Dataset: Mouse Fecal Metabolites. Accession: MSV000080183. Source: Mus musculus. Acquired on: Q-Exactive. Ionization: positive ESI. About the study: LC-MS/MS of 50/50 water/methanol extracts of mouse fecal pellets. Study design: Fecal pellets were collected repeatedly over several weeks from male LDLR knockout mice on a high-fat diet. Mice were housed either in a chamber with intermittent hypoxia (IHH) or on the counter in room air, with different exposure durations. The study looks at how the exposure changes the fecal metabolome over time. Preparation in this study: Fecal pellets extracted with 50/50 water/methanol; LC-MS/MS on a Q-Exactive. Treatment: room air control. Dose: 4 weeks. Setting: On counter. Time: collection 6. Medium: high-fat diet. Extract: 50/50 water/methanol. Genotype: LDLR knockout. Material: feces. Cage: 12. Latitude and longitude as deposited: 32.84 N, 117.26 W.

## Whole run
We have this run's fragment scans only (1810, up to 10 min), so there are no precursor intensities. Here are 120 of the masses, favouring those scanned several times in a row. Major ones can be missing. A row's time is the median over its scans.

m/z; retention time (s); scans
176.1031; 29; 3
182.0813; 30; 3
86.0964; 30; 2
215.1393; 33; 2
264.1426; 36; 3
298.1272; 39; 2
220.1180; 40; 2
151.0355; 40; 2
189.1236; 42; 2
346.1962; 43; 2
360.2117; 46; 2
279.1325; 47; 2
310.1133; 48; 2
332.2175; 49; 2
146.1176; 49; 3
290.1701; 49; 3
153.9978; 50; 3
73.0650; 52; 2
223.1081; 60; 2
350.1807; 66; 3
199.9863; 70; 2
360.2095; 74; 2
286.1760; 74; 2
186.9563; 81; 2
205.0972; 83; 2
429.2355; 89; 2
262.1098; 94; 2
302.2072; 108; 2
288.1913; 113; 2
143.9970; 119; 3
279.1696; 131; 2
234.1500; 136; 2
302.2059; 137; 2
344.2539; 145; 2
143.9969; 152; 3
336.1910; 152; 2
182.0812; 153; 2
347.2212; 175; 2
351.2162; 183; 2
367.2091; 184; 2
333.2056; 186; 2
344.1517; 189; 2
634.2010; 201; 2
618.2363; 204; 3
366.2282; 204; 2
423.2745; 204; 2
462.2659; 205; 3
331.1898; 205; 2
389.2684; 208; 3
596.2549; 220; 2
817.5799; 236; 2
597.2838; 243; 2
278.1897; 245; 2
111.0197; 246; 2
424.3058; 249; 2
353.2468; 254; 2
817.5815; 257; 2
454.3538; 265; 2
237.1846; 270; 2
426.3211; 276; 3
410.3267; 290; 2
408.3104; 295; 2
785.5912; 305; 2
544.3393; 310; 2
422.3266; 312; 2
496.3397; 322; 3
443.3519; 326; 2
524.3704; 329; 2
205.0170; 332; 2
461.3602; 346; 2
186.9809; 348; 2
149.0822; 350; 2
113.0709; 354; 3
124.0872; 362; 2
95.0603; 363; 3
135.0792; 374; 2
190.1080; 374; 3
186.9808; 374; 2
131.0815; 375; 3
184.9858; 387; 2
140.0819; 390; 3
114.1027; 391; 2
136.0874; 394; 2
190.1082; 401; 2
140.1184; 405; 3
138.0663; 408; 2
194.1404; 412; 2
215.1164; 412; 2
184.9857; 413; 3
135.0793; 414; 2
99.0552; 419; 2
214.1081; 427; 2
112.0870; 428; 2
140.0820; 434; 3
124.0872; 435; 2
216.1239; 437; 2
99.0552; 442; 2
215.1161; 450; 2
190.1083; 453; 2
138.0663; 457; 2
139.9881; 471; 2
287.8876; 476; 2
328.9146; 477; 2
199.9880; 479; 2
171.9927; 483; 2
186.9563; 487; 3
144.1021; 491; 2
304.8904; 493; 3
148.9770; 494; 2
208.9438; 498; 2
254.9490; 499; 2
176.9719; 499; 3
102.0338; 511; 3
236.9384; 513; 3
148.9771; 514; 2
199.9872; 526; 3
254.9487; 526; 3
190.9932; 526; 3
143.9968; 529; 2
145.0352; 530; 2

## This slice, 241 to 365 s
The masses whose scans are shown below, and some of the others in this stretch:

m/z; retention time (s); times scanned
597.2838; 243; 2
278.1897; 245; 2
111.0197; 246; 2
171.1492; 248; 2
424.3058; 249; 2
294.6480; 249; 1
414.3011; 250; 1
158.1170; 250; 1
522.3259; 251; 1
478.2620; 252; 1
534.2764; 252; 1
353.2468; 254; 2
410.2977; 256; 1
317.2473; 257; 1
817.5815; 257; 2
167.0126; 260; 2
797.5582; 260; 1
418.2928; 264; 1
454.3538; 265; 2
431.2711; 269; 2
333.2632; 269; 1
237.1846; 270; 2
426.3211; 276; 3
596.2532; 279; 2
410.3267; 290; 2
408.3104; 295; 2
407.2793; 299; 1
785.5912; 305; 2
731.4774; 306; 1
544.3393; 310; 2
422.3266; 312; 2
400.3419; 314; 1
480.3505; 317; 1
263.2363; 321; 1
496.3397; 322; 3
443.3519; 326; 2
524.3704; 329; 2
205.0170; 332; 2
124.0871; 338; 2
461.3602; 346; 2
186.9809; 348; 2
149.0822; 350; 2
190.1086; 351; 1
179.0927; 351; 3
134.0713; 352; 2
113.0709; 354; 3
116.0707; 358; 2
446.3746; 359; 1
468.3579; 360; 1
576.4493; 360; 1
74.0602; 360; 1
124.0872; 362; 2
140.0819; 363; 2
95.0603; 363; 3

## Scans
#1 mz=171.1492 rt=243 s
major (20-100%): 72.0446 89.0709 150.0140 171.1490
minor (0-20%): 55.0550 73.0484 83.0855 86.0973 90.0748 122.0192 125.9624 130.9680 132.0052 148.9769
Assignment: Tentatively 3-Cyclohexyl-1,1-dimethylurea, CN(C)C(=O)NC1CCCCC1 (C9H18N2O, [M+H]+). Estimated probability 0.63. Likely class: Organic carbonic acids and derivatives.
Chance of each structure for C9H18N2O [M+H]+:
3-Cyclohexyl-1,1-dimethylurea, CN(C)C(=O)NC1CCCCC1 63%
other 37%
Fragment ions:
55.0550 = C4H7+ (loss of C5H12N2O)
72.0446 = C3H6NO+ (loss of C6H13N)
83.0855 = C6H11+ (loss of C3H8N2O)
86.0973 = C5H12N+ (loss of C4H7NO)
89.0709 = C3H9N2O+ (loss of C6H10)
171.1490 = C9H19N2O+ precursor

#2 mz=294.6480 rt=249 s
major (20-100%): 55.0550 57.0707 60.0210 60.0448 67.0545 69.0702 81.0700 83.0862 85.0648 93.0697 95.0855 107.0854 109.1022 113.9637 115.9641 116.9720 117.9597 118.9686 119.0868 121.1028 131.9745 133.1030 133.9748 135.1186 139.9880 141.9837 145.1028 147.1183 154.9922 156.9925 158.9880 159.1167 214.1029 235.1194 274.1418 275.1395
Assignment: By mass alone: 93.0697 C7H9+, 83.0862 C6H11+, 81.0700 C6H9+, 69.0702 C5H9+, 67.0545 C5H7+, 60.0448 C2H6NO+, 57.0707 C4H9+, 55.0550 C4H7+.

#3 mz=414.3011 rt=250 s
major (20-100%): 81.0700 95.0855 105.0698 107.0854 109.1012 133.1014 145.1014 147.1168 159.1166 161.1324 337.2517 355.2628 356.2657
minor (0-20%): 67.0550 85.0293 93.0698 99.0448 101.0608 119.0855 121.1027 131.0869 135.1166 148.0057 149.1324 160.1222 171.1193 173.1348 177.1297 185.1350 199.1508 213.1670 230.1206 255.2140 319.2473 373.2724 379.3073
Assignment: Tentatively Glycoursodeoxycholic acid, CC(CCC(=O)NCC(=O)O)C1CCC2C3C(O)CC4CC(O)CCC4(C)C3CCC12C or a related isomer (C26H43NO5, [M+H-2H2O]+). Estimated probability 0.68. Likely class: Steroids and steroid derivatives.
Chance of each structure:
Glycoursodeoxycholic acid, CC(CCC(=O)NCC(=O)O)C1CCC2C3C(O)CC4CC(O)CCC4(C)C3CCC12C as [M+H-2H2O]+ 20%
Glycohyodeoxycholic acid, CC(CCC(=O)NCC(=O)O)C1CCC2C3CC(O)C4CC(O)CCC4(C)C3CCC12C as [M+H-2H2O]+ 8%
CC(CCC(=O)O)C1CCC2C3C(O)CC4CC(OC(=O)CN)CCC4(C)C3CCC12C as [M+H-2H2O]+ 7%
CC(CCC(=O)NCC(=O)O)C1CCC2C3CC=C4CC(O)CCC4(C)C3CCC12C as [M+H-H2O]+ 4%
other 61%
Fragment ions:
67.0550 = C5H7+
81.0700 = C6H9+
85.0293 = C4H5O2+
93.0698 = C7H9+
95.0855 = C7H11+
99.0448 = C5H7O2+
101.0608 = C5H9O2+
105.0698 = C8H9+
107.0854 = C8H11+
109.1012 = C8H13+
119.0855 = C9H11+
133.1014 = C10H13+
135.1166 = C10H15+
145.1014 = C11H13+
147.1168 = C11H15+
149.1324 = C11H17+
159.1166 = C12H15+
161.1324 = C12H17+
337.2517 = C24H33O+ (loss of C2H7NO2)
355.2628 = C24H35O2+ (loss of C2H5NO)
373.2724 = C24H37O3+ (loss of C2H3N)

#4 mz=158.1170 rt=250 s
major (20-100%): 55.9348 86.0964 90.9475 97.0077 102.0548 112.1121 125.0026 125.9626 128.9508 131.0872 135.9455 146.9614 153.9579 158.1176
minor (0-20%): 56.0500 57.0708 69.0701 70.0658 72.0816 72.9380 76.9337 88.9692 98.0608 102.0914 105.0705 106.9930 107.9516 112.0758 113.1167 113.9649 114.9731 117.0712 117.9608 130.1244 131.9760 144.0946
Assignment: Likely formula C8H15NO2 ([M+H]+, ion C8H16NO2+). Some main peaks are unassigned, so the spectrum may be mixed.

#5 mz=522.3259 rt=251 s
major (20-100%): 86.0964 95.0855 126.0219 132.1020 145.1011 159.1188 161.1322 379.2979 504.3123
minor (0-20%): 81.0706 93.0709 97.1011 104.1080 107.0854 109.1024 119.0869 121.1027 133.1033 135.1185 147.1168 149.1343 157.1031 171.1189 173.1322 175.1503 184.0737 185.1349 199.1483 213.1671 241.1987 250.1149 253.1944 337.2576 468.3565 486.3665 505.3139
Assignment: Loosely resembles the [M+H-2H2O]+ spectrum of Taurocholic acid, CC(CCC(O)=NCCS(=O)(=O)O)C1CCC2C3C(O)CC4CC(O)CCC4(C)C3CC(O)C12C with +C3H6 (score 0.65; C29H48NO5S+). By mass alone: 173.1322 C13H17+, 161.1322 C12H17+, 147.1168 C11H15+, 145.1011 C11H13+, 107.0854 C8H11+, 104.1080 C5H14NO+, 97.1011 C7H13+, 95.0855 C7H11+, 93.0709 C7H9+, 86.0964 C5H12N+, 81.0706 C6H9+.

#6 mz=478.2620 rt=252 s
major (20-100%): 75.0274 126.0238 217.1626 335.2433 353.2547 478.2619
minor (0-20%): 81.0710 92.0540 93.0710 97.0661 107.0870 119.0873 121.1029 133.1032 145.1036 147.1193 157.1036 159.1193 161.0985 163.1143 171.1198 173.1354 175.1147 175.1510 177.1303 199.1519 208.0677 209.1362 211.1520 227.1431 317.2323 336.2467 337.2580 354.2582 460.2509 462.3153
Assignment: Likely formula C26H39NO5S ([M+H]+, ion C26H40NO5S+). Estimated probability 0.88. Likely class: Steroids and steroid derivatives.
Chance of each structure:
CC(CCC(=O)NCCS(=O)(=O)O)C1CCC2C3C=CC4=CC(=O)CCC4(C)C3CCC12C as [M+H]+ (in silico) 17%
CC(CCC(=O)NCCS(=O)(=O)O)C1CCC2C3C(O)CC4=CC(=O)CCC4(C)C3CCC12C as [M+H-H2O]+ 6%
other 77%
Fragment ions:
75.0274 = C3H7S+
81.0710 = C6H9+
92.0540 = C3H10NS+
145.1036 = C8H17S+
147.1193 = C8H19S+
157.1036 = C9H17S+
159.1193 = C9H19S+
161.0985 = C8H17OS+
163.1143 = C8H19OS+
171.1198 = C10H19S+
173.1354 = C10H21S+
175.1147 = C9H19OS+
175.1510 = C10H23S+
177.1303 = C9H21OS+
199.1519 = C12H23S+
209.1362 = C13H21S+
211.1520 = C13H23S+
217.1626 = C12H25OS+
227.1431 = C16H19O+
317.2323 = C17H33O5+ (loss of C9H7NS)
335.2433 = C20H33NO3+•
337.2580 = C21H37OS+ (loss of C5H3NO4)
353.2547 = C20H35NO4+•
460.2509 = C26H38NO4S+ (loss of H2O)
478.2619 = C26H40NO5S+ precursor

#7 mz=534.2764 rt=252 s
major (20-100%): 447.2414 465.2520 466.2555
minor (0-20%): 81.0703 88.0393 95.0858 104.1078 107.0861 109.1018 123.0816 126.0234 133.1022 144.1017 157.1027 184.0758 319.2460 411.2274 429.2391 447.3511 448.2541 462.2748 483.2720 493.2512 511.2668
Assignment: By mass alone: 104.1078 C5H14NO+, 95.0858 C7H11+, 88.0393 C3H6NO2+.

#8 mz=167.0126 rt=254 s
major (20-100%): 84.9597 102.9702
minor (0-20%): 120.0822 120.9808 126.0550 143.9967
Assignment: Reads as inorganic or metal-containing ion. Estimated probability 0.80.

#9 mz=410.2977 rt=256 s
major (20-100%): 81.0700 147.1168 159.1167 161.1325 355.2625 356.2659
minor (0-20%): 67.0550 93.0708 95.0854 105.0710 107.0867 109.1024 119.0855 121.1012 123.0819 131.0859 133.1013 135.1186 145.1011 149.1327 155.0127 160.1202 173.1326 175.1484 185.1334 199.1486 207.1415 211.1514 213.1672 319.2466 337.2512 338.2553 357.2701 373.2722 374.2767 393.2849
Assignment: [M+H]+ of C24H40O5; probably Muricholic acid, CC(CCC(=O)O)C1CCC2C3C(O)C(O)C4CC(O)CCC4(C)C3CCC12C or a near isomer. Estimated probability 0.86. Likely class: Steroids and steroid derivatives. What was isolated is the M+1 isotope of that ion.

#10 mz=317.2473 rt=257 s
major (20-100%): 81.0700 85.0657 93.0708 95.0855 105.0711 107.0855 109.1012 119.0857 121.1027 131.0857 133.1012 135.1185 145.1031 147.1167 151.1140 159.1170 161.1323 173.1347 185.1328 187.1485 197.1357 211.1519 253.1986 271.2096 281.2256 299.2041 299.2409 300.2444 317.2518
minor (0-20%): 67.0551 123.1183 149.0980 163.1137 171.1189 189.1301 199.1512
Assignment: Composition C21H33O2+; not identified further.

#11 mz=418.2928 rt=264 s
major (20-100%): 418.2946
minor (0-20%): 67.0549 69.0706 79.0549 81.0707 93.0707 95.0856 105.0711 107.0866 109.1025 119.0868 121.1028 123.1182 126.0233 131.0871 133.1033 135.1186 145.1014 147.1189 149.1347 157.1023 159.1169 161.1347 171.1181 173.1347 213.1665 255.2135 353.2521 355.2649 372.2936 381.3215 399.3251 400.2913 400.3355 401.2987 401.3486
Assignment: Ion formula probably C25H40NO4+.

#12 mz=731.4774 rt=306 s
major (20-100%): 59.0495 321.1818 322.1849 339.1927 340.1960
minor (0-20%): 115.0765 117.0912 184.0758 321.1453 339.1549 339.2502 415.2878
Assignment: By mass alone: 115.0765 C6H11O2+, 59.0495 C3H7O+.

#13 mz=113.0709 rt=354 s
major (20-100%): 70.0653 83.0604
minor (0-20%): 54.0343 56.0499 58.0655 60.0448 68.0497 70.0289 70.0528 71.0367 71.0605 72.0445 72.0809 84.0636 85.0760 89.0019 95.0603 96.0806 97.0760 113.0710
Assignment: Likely formula C5H8N2O ([M+H]+, ion C5H9N2O+). Estimated probability 0.78.
Fragment ions:
54.0343 = C3H4N+ (loss of C2H5NO)
56.0499 = C3H6N+ (loss of C2H3NO)
58.0655 = C3H8N+ (loss of C2HNO)
60.0448 = C2H6NO+ (loss of C3H3N)
70.0653 = C4H8N+ (loss of HNCO)
71.0605 = C3H7N2+ (loss of C2H2O)
83.0604 = C4H7N2+ (loss of CH2O)
85.0760 = C4H9N2+ (loss of CO)
95.0603 = C5H7N2+ (loss of H2O)
113.0710 = C5H9N2O+ precursor

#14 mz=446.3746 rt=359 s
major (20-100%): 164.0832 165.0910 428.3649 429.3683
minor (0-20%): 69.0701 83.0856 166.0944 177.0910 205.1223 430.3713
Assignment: Ranked ion formulas (unconfirmed): C27H48N3O2+, score 0.83. If right, neutral C27H47N3O2, [M+H]+. Under C27H48N3O2+: fragments: 428.3649 C27H46N3O+, 205.1223 C13H17O2+, 165.0910 C10H13O2+, 83.0856 C6H11+, 69.0701 C5H9+. Neutral losses: H2O to 428.3649.

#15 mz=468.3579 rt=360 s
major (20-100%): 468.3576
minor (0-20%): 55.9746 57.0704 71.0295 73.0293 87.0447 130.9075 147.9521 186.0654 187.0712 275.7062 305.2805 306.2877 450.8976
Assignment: By mass alone: 87.0447 C4H7O2+, 73.0293 C3H5O2+, 57.0704 C4H9+.

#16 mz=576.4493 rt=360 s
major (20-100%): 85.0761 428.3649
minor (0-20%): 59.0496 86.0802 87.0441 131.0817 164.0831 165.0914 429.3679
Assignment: By mass alone: 87.0441 C4H7O2+, 85.0761 C4H9N2+, 59.0496 C3H7O+.

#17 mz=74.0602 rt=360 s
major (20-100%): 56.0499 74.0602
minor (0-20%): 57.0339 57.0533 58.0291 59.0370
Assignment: Likely formula C3H7NO ([M+H]+, ion C3H8NO+). Estimated probability 0.96.
Chance of each structure for C3H7NO [M+H]+:
Aminoacetone, CC(=O)CN 42%
Acetone oxime, CC(C)=NO 6%
N-Methylacetamide, CNC(C)=O 3%
3-Aminopropanal, NCCC=O 3%
other 46%
Fragment ions:
56.0499 = C3H6N+ (loss of H2O)
57.0339 = C3H5O+ (loss of NH3)
58.0291 = C2H4NO+ (loss of CH4)
74.0602 = C3H8NO+ precursor

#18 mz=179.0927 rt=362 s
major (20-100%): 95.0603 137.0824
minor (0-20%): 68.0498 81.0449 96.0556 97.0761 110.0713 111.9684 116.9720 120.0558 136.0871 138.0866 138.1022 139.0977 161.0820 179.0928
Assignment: Likely formula C8H10N4O ([M+H]+, ion C8H11N4O+). Estimated probability 0.85.
Fragment ions:
68.0498 = C4H6N+ (loss of C4H5N3O)
95.0603 = C5H7N2+ (loss of C3H4N2O)
96.0556 = C4H6N3+ (loss of C4H5NO)
110.0713 = C5H8N3+ (loss of C3H3NO)
120.0558 = C6H6N3+ (loss of C2H5NO)
137.0824 = C6H9N4+ (loss of C2H2O)
179.0928 = C8H11N4O+ precursor

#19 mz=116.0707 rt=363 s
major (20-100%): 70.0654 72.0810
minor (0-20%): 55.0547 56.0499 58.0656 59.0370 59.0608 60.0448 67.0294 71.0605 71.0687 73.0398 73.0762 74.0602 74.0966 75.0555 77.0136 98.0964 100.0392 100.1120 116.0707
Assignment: Likely Proline, O=C(O)C1CCCN1 (C5H9NO2, [M+H]+). Estimated probability 0.71. Likely class: Carboxylic acids and derivatives.
Chance of each structure for C5H9NO2 [M+H]+:
Proline, O=C(O)C1CCCN1 71%
2-(prop-1-enylamino)acetic acid, CC=CNCC(=O)O 5%
other 24%
Fragment ions:
55.0547 = C4H7+ (loss of CH3NO2)
56.0499 = C3H6N+ (loss of C2H4O2)
58.0656 = C3H8N+ (loss of C2H2O2)
60.0448 = C2H6NO+ (loss of C3H4O)
70.0654 = C4H8N+ pyrrolinium (proline/pyrrolidine immonium)
72.0810 = C4H10N+ (loss of CO2)
100.0392 = C4H6NO2+ (loss of CH4)
116.0707 = C5H10NO2+ precursor

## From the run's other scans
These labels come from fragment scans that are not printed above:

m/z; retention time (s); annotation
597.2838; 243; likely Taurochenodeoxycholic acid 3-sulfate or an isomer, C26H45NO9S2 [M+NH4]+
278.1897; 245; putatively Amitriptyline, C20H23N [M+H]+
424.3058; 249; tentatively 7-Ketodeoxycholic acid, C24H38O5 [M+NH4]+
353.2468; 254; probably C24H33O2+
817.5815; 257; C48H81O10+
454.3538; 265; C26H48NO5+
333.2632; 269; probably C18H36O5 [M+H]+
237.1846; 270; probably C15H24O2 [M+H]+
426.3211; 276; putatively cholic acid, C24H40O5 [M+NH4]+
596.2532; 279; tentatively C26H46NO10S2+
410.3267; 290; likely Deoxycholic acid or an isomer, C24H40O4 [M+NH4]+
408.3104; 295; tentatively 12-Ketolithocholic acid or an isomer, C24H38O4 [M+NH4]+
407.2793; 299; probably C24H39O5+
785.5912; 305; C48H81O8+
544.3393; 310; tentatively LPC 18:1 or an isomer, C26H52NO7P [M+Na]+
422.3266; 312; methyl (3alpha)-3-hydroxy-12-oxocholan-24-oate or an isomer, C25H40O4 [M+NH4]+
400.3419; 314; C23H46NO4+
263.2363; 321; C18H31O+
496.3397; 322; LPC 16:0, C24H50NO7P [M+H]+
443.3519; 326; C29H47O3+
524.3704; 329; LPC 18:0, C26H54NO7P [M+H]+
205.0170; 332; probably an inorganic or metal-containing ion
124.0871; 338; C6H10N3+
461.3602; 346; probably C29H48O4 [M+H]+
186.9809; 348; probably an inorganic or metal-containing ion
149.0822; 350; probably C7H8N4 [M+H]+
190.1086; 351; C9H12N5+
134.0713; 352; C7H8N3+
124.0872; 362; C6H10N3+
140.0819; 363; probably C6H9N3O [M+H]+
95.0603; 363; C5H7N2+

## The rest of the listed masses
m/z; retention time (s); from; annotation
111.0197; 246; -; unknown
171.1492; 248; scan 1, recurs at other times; tentatively 3-Cyclohexyl-1,1-dimethylurea, C9H18N2O [M+H]+ (perhaps background, or a peak's tail)
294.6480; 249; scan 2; unknown
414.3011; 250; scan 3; tentatively Glycoursodeoxycholic acid or an isomer, C26H43NO5 [M+H-2H2O]+
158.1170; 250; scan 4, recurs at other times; probably C8H15NO2 [M+H]+ (the spectrum may be mixed) (perhaps background, or a peak's tail)
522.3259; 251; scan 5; unknown
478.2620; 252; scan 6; probably C26H39NO5S [M+H]+
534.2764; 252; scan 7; unknown
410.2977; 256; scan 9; perhaps an isotope peak of C24H41O5+
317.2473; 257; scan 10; probably C21H33O2+
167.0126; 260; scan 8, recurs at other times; probably an inorganic or metal-containing ion (perhaps background, or a peak's tail)
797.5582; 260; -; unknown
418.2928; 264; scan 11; tentatively C25H40NO4+
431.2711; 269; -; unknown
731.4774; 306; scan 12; unknown
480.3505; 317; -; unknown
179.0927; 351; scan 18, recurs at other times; probably C8H10N4O [M+H]+ (perhaps background, or a peak's tail)
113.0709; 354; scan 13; probably C5H8N2O [M+H]+
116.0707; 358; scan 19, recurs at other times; likely Proline, C5H9NO2 [M+H]+ (perhaps background, or a peak's tail)
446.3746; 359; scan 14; unknown
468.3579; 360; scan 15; unknown
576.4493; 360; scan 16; unknown
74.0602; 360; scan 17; probably C3H7NO [M+H]+